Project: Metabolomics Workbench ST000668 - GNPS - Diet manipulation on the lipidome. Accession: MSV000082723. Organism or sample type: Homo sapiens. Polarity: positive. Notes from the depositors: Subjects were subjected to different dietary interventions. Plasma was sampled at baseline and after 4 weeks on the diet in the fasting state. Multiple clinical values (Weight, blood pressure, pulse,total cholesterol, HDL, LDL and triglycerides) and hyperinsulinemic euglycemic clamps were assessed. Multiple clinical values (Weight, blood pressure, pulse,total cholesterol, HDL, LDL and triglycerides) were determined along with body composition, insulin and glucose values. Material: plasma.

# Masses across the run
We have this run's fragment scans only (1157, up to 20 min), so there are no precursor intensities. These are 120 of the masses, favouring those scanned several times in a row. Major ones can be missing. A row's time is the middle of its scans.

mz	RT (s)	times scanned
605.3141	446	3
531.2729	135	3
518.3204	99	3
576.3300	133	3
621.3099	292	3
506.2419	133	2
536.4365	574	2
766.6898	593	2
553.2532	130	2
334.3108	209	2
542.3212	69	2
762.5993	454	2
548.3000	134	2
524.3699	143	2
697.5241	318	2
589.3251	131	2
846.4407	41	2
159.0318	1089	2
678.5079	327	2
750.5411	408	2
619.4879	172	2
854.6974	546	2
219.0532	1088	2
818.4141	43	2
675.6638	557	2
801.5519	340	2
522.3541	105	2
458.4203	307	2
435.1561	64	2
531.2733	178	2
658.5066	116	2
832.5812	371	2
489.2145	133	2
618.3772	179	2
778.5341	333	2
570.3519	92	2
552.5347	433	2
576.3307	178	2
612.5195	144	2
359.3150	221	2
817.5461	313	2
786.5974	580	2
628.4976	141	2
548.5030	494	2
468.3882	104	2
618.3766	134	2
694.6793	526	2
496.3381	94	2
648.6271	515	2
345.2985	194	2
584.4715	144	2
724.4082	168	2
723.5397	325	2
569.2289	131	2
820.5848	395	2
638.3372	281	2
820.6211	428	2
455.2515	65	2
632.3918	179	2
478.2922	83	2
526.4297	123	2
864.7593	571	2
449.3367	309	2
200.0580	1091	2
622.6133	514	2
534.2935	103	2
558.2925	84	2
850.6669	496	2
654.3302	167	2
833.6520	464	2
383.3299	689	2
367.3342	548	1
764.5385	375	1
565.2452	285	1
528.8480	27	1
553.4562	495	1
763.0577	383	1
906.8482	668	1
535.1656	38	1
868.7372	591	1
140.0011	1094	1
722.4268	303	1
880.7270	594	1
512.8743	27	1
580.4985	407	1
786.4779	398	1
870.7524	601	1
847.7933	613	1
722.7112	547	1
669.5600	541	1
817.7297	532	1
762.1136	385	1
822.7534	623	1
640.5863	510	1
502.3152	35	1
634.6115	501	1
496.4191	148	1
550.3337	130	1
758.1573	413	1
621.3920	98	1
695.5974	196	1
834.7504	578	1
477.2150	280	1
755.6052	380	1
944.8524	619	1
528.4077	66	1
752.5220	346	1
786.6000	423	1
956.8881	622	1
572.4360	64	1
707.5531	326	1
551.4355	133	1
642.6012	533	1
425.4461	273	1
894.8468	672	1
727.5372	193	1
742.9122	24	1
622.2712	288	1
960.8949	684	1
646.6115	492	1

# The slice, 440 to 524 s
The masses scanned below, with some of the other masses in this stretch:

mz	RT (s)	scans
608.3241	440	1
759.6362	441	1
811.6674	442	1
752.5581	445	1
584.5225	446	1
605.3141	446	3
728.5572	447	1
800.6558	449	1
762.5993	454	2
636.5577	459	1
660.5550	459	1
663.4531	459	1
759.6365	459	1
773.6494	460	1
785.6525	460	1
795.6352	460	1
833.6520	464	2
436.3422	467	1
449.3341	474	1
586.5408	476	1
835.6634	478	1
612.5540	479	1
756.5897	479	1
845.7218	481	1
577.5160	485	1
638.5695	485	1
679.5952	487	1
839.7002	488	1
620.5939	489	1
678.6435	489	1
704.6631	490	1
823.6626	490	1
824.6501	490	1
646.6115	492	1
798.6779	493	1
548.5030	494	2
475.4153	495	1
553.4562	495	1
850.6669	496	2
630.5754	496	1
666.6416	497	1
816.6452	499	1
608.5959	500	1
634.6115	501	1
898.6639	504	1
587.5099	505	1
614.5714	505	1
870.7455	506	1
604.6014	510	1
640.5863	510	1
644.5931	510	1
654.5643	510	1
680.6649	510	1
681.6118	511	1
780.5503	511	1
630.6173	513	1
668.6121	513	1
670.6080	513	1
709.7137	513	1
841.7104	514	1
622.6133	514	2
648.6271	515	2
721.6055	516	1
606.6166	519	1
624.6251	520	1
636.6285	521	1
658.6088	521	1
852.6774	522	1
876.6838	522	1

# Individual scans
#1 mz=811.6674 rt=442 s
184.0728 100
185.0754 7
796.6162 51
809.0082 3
[M+H]+ of SM 42:3;O2, C47H91N2O6P (rule-based lipid annotation). Sum composition; the individual chains are not resolved.
Peak assignments: 184.0728 C5H15NO4P+

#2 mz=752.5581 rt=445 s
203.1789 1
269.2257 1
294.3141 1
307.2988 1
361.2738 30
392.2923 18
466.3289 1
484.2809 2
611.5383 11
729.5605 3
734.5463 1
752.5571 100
Lipid PE O-38:5 (C43H78NO7P, [M+H]+); chains and positions are not fixed. Estimated probability 0.99.
Peak assignments: 294.3141 C20H40N+; 307.2988 C21H39O+; 361.2738 C23H37O3+; 484.2809 C25H43NO6P+; 611.5383 C41H71O3+; 734.5463 C43H77NO6P+ loss of H2O; 752.5571 C43H79NO7P+ precursor

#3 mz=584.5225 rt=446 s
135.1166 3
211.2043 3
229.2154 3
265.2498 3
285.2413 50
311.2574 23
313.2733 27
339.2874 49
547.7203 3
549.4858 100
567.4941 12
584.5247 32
Fragments are those of a diacylglycerol. Mass fits DG 32:1, C35H66O5, as [M+NH4]+. Only the total of carbons and double bonds is known.
Peak assignments: 285.2413 C17H33O3+; 311.2574 C19H35O3+; 313.2733 C19H37O3+; 339.2874 C21H39O3+; 549.4858 C35H65O4+ loss of H2O + NH3; 567.4941 C35H67O5+ loss of NH3; 584.5247 C35H70NO5+ precursor

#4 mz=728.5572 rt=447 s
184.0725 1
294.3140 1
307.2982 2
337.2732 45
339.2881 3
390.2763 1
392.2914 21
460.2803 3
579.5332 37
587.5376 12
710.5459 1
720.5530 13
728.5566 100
Lipid PE O-36:3 (C41H78NO7P, [M+H]+); chains and positions are not fixed. Estimated probability 0.96.
Peak assignments: 337.2732 C21H37O3+; 339.2881 C21H39O3+; 460.2803 C23H43NO6P+; 579.5332 C37H71O4+; 587.5376 C39H71O3+; 728.5566 C41H79NO7P+ precursor

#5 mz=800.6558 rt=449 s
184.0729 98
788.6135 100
Ion formula probably C46H91NO7P+.

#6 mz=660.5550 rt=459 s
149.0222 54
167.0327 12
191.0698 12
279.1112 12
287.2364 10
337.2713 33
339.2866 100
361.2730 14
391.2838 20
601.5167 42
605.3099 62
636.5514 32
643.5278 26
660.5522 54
The ion is C41H74NO5+. Estimated probability 0.98. Class: Glycerolipids.
Peak assignments: 149.0222 C8H5O3+; 167.0327 C8H7O4+; 191.0698 C11H11O3+; 287.2364 C20H31O+; 337.2713 C21H37O3+; 339.2866 C21H39O3+; 361.2730 C23H37O3+; 391.2838 C24H39O4+; 601.5167 C39H69O4+ loss of C2H5NO; 643.5278 C41H71O5+ loss of NH3; 660.5522 C41H74NO5+ precursor

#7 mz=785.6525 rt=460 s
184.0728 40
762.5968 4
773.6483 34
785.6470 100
Level 3: SM 40:2;O2 | C45H89N2O6P | [M+H]+. Only the total of carbons and double bonds is known.
Peak assignments: 184.0728 C5H15NO4P+; 785.6470 C45H90N2O6P+ precursor

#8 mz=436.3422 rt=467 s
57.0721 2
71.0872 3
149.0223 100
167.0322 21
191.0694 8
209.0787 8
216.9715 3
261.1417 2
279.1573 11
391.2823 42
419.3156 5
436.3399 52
C26H46NO4+; most likely C26H42O4 as [M+NH4]+. No structure assigned. Estimated probability 0.93. Class: Benzene and substituted derivatives.
Peak assignments: 149.0223 C8H5O3+; 167.0322 C8H7O4+; 191.0694 C11H11O3+; 209.0787 C11H13O4+; 279.1573 C16H23O4+; 391.2823 C24H39O4+ loss of C2H7N; 419.3156 C26H43O4+ loss of NH3; 436.3399 C26H46NO4+ precursor

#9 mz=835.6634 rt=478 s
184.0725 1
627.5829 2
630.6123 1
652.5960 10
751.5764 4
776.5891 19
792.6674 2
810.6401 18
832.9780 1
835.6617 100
Lipid SM 42:2;O2 (C47H93N2O6P, [M+Na]+); chains and positions are not fixed. Estimated probability 0.91.
Peak assignments: 776.5891 C44H84NNaO6P+ loss of C3H9N; 835.6617 C47H93N2NaO6P+ precursor

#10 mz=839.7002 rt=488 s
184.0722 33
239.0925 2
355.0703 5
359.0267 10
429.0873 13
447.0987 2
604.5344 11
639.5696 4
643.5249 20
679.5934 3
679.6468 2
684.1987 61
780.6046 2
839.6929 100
[M+H]+ of SM 44:3;O2, C49H95N2O6P (rule-based lipid annotation).
Peak assignments: 184.0722 C5H15NO4P+; 839.6929 C49H96N2O6P+ precursor

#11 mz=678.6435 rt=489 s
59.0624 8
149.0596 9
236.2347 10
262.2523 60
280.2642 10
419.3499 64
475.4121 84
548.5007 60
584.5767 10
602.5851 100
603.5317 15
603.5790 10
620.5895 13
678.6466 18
Ranked ion formulas (unconfirmed): C43H84NO4+ 0.15.

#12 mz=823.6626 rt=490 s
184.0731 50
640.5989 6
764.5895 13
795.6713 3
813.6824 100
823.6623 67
Ion formula probably C46H93N2NaO6P+.

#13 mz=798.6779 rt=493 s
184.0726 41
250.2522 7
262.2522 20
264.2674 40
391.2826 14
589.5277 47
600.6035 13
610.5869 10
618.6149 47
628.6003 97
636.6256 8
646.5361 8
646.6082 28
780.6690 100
hexosylceramide; HexCer 41:1;O2; C47H91NO8; [M+H]+.
Peak assignments: 250.2522 C17H32N+; 262.2522 C18H32N+; 264.2674 C18H34N+; 391.2826 C24H39O4+; 600.6035 C41H78NO+; 618.6149 C41H80NO2+; 636.6256 C41H82NO3+; 646.6082 C42H80NO3+; 780.6690 C47H90NO7+ loss of H2O

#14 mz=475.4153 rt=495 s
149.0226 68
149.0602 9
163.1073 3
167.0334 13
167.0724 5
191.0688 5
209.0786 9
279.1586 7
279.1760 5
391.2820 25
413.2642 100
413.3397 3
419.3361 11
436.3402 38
The ion is C31H55O3+. This scan alone may not settle the call. Some main peaks are unassigned, so the spectrum may be mixed.

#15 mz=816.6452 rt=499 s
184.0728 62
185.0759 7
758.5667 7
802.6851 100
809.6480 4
Lipid: PC 38:1 (C46H90NO8P, [M+H]+). Sum composition; the individual chains are not resolved.
Peak assignments: 184.0728 C5H15NO4P+; 758.5667 C42H81NO8P+ loss of C4H10

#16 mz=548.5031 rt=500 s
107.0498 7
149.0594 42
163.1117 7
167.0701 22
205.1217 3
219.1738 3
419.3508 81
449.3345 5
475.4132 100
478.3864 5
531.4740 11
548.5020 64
The ion is C35H66NO3+. Estimated probability 1.00. Class: Fatty Acyls.
Peak assignments: 107.0498 C7H7O+; 149.0594 C9H9O2+; 163.1117 C11H15O+; 167.0701 C9H11O3+; 419.3508 C27H47O3+; 475.4132 C31H55O3+ loss of C4H11N; 531.4740 C35H63O3+ loss of NH3; 548.5020 C35H66NO3+ precursor

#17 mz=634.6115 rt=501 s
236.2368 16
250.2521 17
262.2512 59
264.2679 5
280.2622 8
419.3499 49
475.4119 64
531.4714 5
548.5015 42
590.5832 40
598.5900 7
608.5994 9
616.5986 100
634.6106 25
The ion is C41H80NO3+. Estimated probability 0.99.
Peak assignments: 236.2368 C16H30N+; 250.2521 C17H32N+; 262.2512 C18H32N+; 264.2679 C18H34N+; 280.2622 C18H34NO+; 548.5015 C35H66NO3+ loss of C6H14; 590.5832 C39H76NO2+ loss of C2H4O; 598.5900 C41H76NO+ loss of 2 H2O; 608.5994 C39H78NO3+ loss of C2H2; 616.5986 C41H78NO2+ loss of H2O; 634.6106 C41H80NO3+ precursor

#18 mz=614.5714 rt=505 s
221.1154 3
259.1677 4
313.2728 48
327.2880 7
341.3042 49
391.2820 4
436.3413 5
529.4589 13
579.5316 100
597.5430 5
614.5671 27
DG 16:0_18:0, C37H72O5, [M+NH4]+; diacylglycerol by its class-specific fragments.
Peak assignments: 313.2728 C19H37O3+; 327.2880 C20H39O3+; 341.3042 C21H41O3+; 579.5316 C37H71O4+ loss of H2O + NH3; 597.5430 C37H73O5+ loss of NH3; 614.5671 C37H76NO5+ precursor

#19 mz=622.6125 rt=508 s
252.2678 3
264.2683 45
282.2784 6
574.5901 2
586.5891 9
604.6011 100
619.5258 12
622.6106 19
Level 3: Cer 18:1;O2/22:0 | C40H79NO3 | [M+H]+. Double-bond positions are not determined.
Peak assignments: 264.2683 C18H34N+; 282.2784 C18H36NO+; 586.5891 C40H76NO+ loss of 2 H2O; 604.6011 C40H78NO2+ loss of H2O; 622.6106 C40H80NO3+ precursor

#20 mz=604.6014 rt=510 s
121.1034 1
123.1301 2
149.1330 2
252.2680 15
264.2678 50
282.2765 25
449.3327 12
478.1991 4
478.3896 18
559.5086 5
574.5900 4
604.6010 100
Appears at about the same time as scan 19, and together they fit one molecule, C40H79NO3, as [M+H]+ there and [M+H-H2O]+ here. The ion is then C40H78NO2+.
Peak assignments: 149.1330 C11H17+; 252.2680 C17H34N+; 264.2678 C18H34N+; 282.2765 C18H36NO+; 574.5900 C39H76NO+ loss of CH2O; 604.6010 C40H78NO2+ precursor

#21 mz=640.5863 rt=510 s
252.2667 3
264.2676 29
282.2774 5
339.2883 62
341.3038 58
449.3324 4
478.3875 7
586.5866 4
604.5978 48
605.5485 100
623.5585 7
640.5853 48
The ion is C39H78NO5+. Estimated probability 1.00. Class: Glycerolipids.
Peak assignments: 264.2676 C18H34N+; 282.2774 C18H36NO+; 339.2883 C21H39O3+; 341.3038 C21H41O3+; 605.5485 C39H73O4+ loss of H2O + NH3; 623.5585 C39H75O5+ loss of NH3; 640.5853 C39H78NO5+ precursor

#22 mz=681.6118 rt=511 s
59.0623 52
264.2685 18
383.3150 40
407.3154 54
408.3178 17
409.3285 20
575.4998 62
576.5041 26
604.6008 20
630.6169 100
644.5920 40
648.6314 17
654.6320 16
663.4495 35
Ion formula probably C41H81N2O5+.

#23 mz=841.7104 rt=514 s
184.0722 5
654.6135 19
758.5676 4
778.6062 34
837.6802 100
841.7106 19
Ion formula probably C49H98N2O6P+. Some main peaks are unassigned, so the spectrum may be mixed.

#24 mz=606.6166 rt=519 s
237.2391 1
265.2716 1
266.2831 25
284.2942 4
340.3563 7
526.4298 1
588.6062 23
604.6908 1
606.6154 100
The ion is C40H80NO2+. Estimated probability 1.00. Class: Sphingolipids.
Peak assignments: 266.2831 C18H36N+; 284.2942 C18H38NO+; 340.3563 C22H46NO+; 588.6062 C40H78NO+ loss of H2O; 606.6154 C40H80NO2+ precursor

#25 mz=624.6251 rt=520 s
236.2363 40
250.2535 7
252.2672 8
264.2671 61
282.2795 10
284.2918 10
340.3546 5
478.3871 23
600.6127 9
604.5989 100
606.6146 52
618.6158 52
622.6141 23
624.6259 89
The ion is C40H82NO3+.

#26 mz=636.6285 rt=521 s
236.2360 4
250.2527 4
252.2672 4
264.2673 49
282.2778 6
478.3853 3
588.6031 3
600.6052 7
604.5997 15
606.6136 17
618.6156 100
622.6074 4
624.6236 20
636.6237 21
Level 3: Cer 18:1;O2/23:0 | C41H81NO3 | [M+H]+. Double-bond positions are not determined.
Peak assignments: 264.2673 C18H34N+; 282.2778 C18H36NO+; 600.6052 C41H78NO+ loss of 2 H2O; 604.5997 C40H78NO2+ loss of CH4O; 606.6136 C40H80NO2+ loss of CH2O; 618.6156 C41H80NO2+ loss of H2O; 636.6237 C41H82NO3+ precursor

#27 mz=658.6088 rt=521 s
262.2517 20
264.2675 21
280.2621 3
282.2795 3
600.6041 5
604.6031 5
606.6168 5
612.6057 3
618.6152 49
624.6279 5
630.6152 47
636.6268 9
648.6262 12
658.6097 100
Appears at about the same time as scan 26, and together they fit one molecule, C41H81NO3, as [M+H]+ there and [M+Na]+ here. Tentatively the lipid Cer 41:1;O2 (C41H81NO3, [M+Na]+). Estimated probability 0.68.
Peak assignments: 264.2675 C18H34N+; 282.2795 C18H36NO+; 604.6031 C40H78NO2+ loss of CH3NaO; 606.6168 C40H80NO2+ loss of CHNaO; 612.6057 C40H79NNaO+ loss of CH2O2; 630.6152 C40H81NNaO2+ loss of CO; 658.6097 C41H81NNaO3+ precursor

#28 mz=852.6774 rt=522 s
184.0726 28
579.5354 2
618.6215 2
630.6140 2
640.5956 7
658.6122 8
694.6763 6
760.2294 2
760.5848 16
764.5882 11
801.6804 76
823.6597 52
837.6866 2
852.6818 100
Ion formula probably C50H95NO7P+. This scan alone may not settle the call. Estimated probability 0.66.
Peak assignments: 184.0726 C5H15NO4P+; 658.6122 C43H80NO3+; 764.5882 C45H83NO6P+ loss of C5H12O; 823.6597 C49H92O7P+ loss of CH3N; 852.6818 C50H95NO7P+ precursor

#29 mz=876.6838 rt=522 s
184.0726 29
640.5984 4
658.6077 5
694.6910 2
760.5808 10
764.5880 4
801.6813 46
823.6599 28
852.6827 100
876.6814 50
Ion formula probably C52H95NO7P+.

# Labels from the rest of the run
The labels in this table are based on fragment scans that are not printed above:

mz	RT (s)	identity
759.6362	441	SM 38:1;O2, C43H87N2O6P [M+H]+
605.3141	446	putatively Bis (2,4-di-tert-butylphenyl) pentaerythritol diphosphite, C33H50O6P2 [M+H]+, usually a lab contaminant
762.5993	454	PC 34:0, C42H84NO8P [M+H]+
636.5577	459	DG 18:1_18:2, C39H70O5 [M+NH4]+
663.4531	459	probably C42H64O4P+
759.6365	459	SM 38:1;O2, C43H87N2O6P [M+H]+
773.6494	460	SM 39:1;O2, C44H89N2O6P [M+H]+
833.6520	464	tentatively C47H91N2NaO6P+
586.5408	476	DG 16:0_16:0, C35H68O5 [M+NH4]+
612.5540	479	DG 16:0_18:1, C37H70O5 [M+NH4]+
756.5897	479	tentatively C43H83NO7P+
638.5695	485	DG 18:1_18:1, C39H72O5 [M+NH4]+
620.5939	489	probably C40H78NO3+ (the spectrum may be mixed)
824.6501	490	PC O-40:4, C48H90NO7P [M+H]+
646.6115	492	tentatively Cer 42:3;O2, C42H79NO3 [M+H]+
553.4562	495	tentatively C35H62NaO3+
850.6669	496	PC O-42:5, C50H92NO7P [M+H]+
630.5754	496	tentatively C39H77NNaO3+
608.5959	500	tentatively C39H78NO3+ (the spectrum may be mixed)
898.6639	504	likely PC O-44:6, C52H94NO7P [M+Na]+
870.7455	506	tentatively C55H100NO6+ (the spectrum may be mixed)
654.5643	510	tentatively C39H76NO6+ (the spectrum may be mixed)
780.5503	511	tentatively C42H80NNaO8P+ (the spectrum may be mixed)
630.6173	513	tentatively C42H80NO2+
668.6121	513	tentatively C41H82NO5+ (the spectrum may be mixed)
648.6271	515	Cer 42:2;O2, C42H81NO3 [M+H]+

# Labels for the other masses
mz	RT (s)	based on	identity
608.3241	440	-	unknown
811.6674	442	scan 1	SM 42:3;O2, C47H91N2O6P [M+H]+
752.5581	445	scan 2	PE O-38:5, C43H78NO7P [M+H]+
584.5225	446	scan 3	DG 32:1, C35H66O5 [M+NH4]+
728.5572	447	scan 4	PE O-36:3, C41H78NO7P [M+H]+
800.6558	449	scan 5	tentatively C46H91NO7P+
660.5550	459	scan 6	C41H74NO5+
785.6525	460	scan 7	SM 40:2;O2, C45H89N2O6P [M+H]+
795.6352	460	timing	probably [M+Na]+ of the molecule that gives 773.6494 (SM 39:1;O2)
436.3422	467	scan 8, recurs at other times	probably C26H42O4 [M+NH4]+ (perhaps background, or a peak's tail)
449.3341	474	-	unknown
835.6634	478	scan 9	SM 42:2;O2, C47H93N2O6P [M+Na]+
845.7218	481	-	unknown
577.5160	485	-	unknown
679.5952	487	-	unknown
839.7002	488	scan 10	SM 44:3;O2, C49H95N2O6P [M+H]+
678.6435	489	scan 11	unknown
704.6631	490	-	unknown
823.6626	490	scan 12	tentatively C46H93N2NaO6P+
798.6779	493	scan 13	HexCer 41:1;O2, C47H91NO8 [M+H]+
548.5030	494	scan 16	C35H66NO3+
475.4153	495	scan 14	probably C31H55O3+ (the spectrum may be mixed)
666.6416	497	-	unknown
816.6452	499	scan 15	PC 38:1, C46H90NO8P [M+H]+
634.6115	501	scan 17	C41H80NO3+
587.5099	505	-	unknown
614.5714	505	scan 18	DG 16:0_18:0, C37H72O5 [M+NH4]+
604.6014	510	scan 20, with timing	probably [M+H-H2O]+ of the molecule that gives 622.6133 (Cer 18:1;O2/22:0)
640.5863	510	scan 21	C39H78NO5+
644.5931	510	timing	probably [M+Na]+ of the molecule that gives 622.6133 (Cer 18:1;O2/22:0)
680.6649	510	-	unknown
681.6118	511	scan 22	tentatively C41H81N2O5+
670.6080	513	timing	probably [M+Na]+ of the molecule that gives 648.6271 (Cer 42:2;O2)
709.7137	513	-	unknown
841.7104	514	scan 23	tentatively C49H98N2O6P+ (the spectrum may be mixed)
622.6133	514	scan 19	Cer 18:1;O2/22:0, C40H79NO3 [M+H]+
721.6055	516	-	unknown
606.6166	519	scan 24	C40H80NO2+
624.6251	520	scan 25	probably C40H82NO3+
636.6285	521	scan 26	Cer 18:1;O2/23:0, C41H81NO3 [M+H]+
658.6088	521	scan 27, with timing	probably [M+Na]+ of the molecule that gives 636.6285 (Cer 18:1;O2/23:0)
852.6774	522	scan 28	tentatively C50H95NO7P+
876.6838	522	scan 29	tentatively C52H95NO7P+

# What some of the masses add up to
- At 460 s, 2 masses probably come from one molecule, SM 39:1;O2 (C44H89N2O6P): 773.6494 [M+H]+ and 795.6352 [M+Na]+.
- At 514 s, 3 masses probably come from one molecule, Cer 18:1;O2/22:0 (C40H79NO3): 622.6133 [M+H]+, 644.5931 [M+Na]+ and 604.6014 [M+H-H2O]+.
- At 515 s, 2 masses probably come from one molecule, Cer 42:2;O2 (C42H81NO3): 648.6271 [M+H]+ and 670.6080 [M+Na]+.
- At 521 s, 2 masses probably come from one molecule, Cer 18:1;O2/23:0 (C41H81NO3): 636.6285 [M+H]+ and 658.6088 [M+Na]+.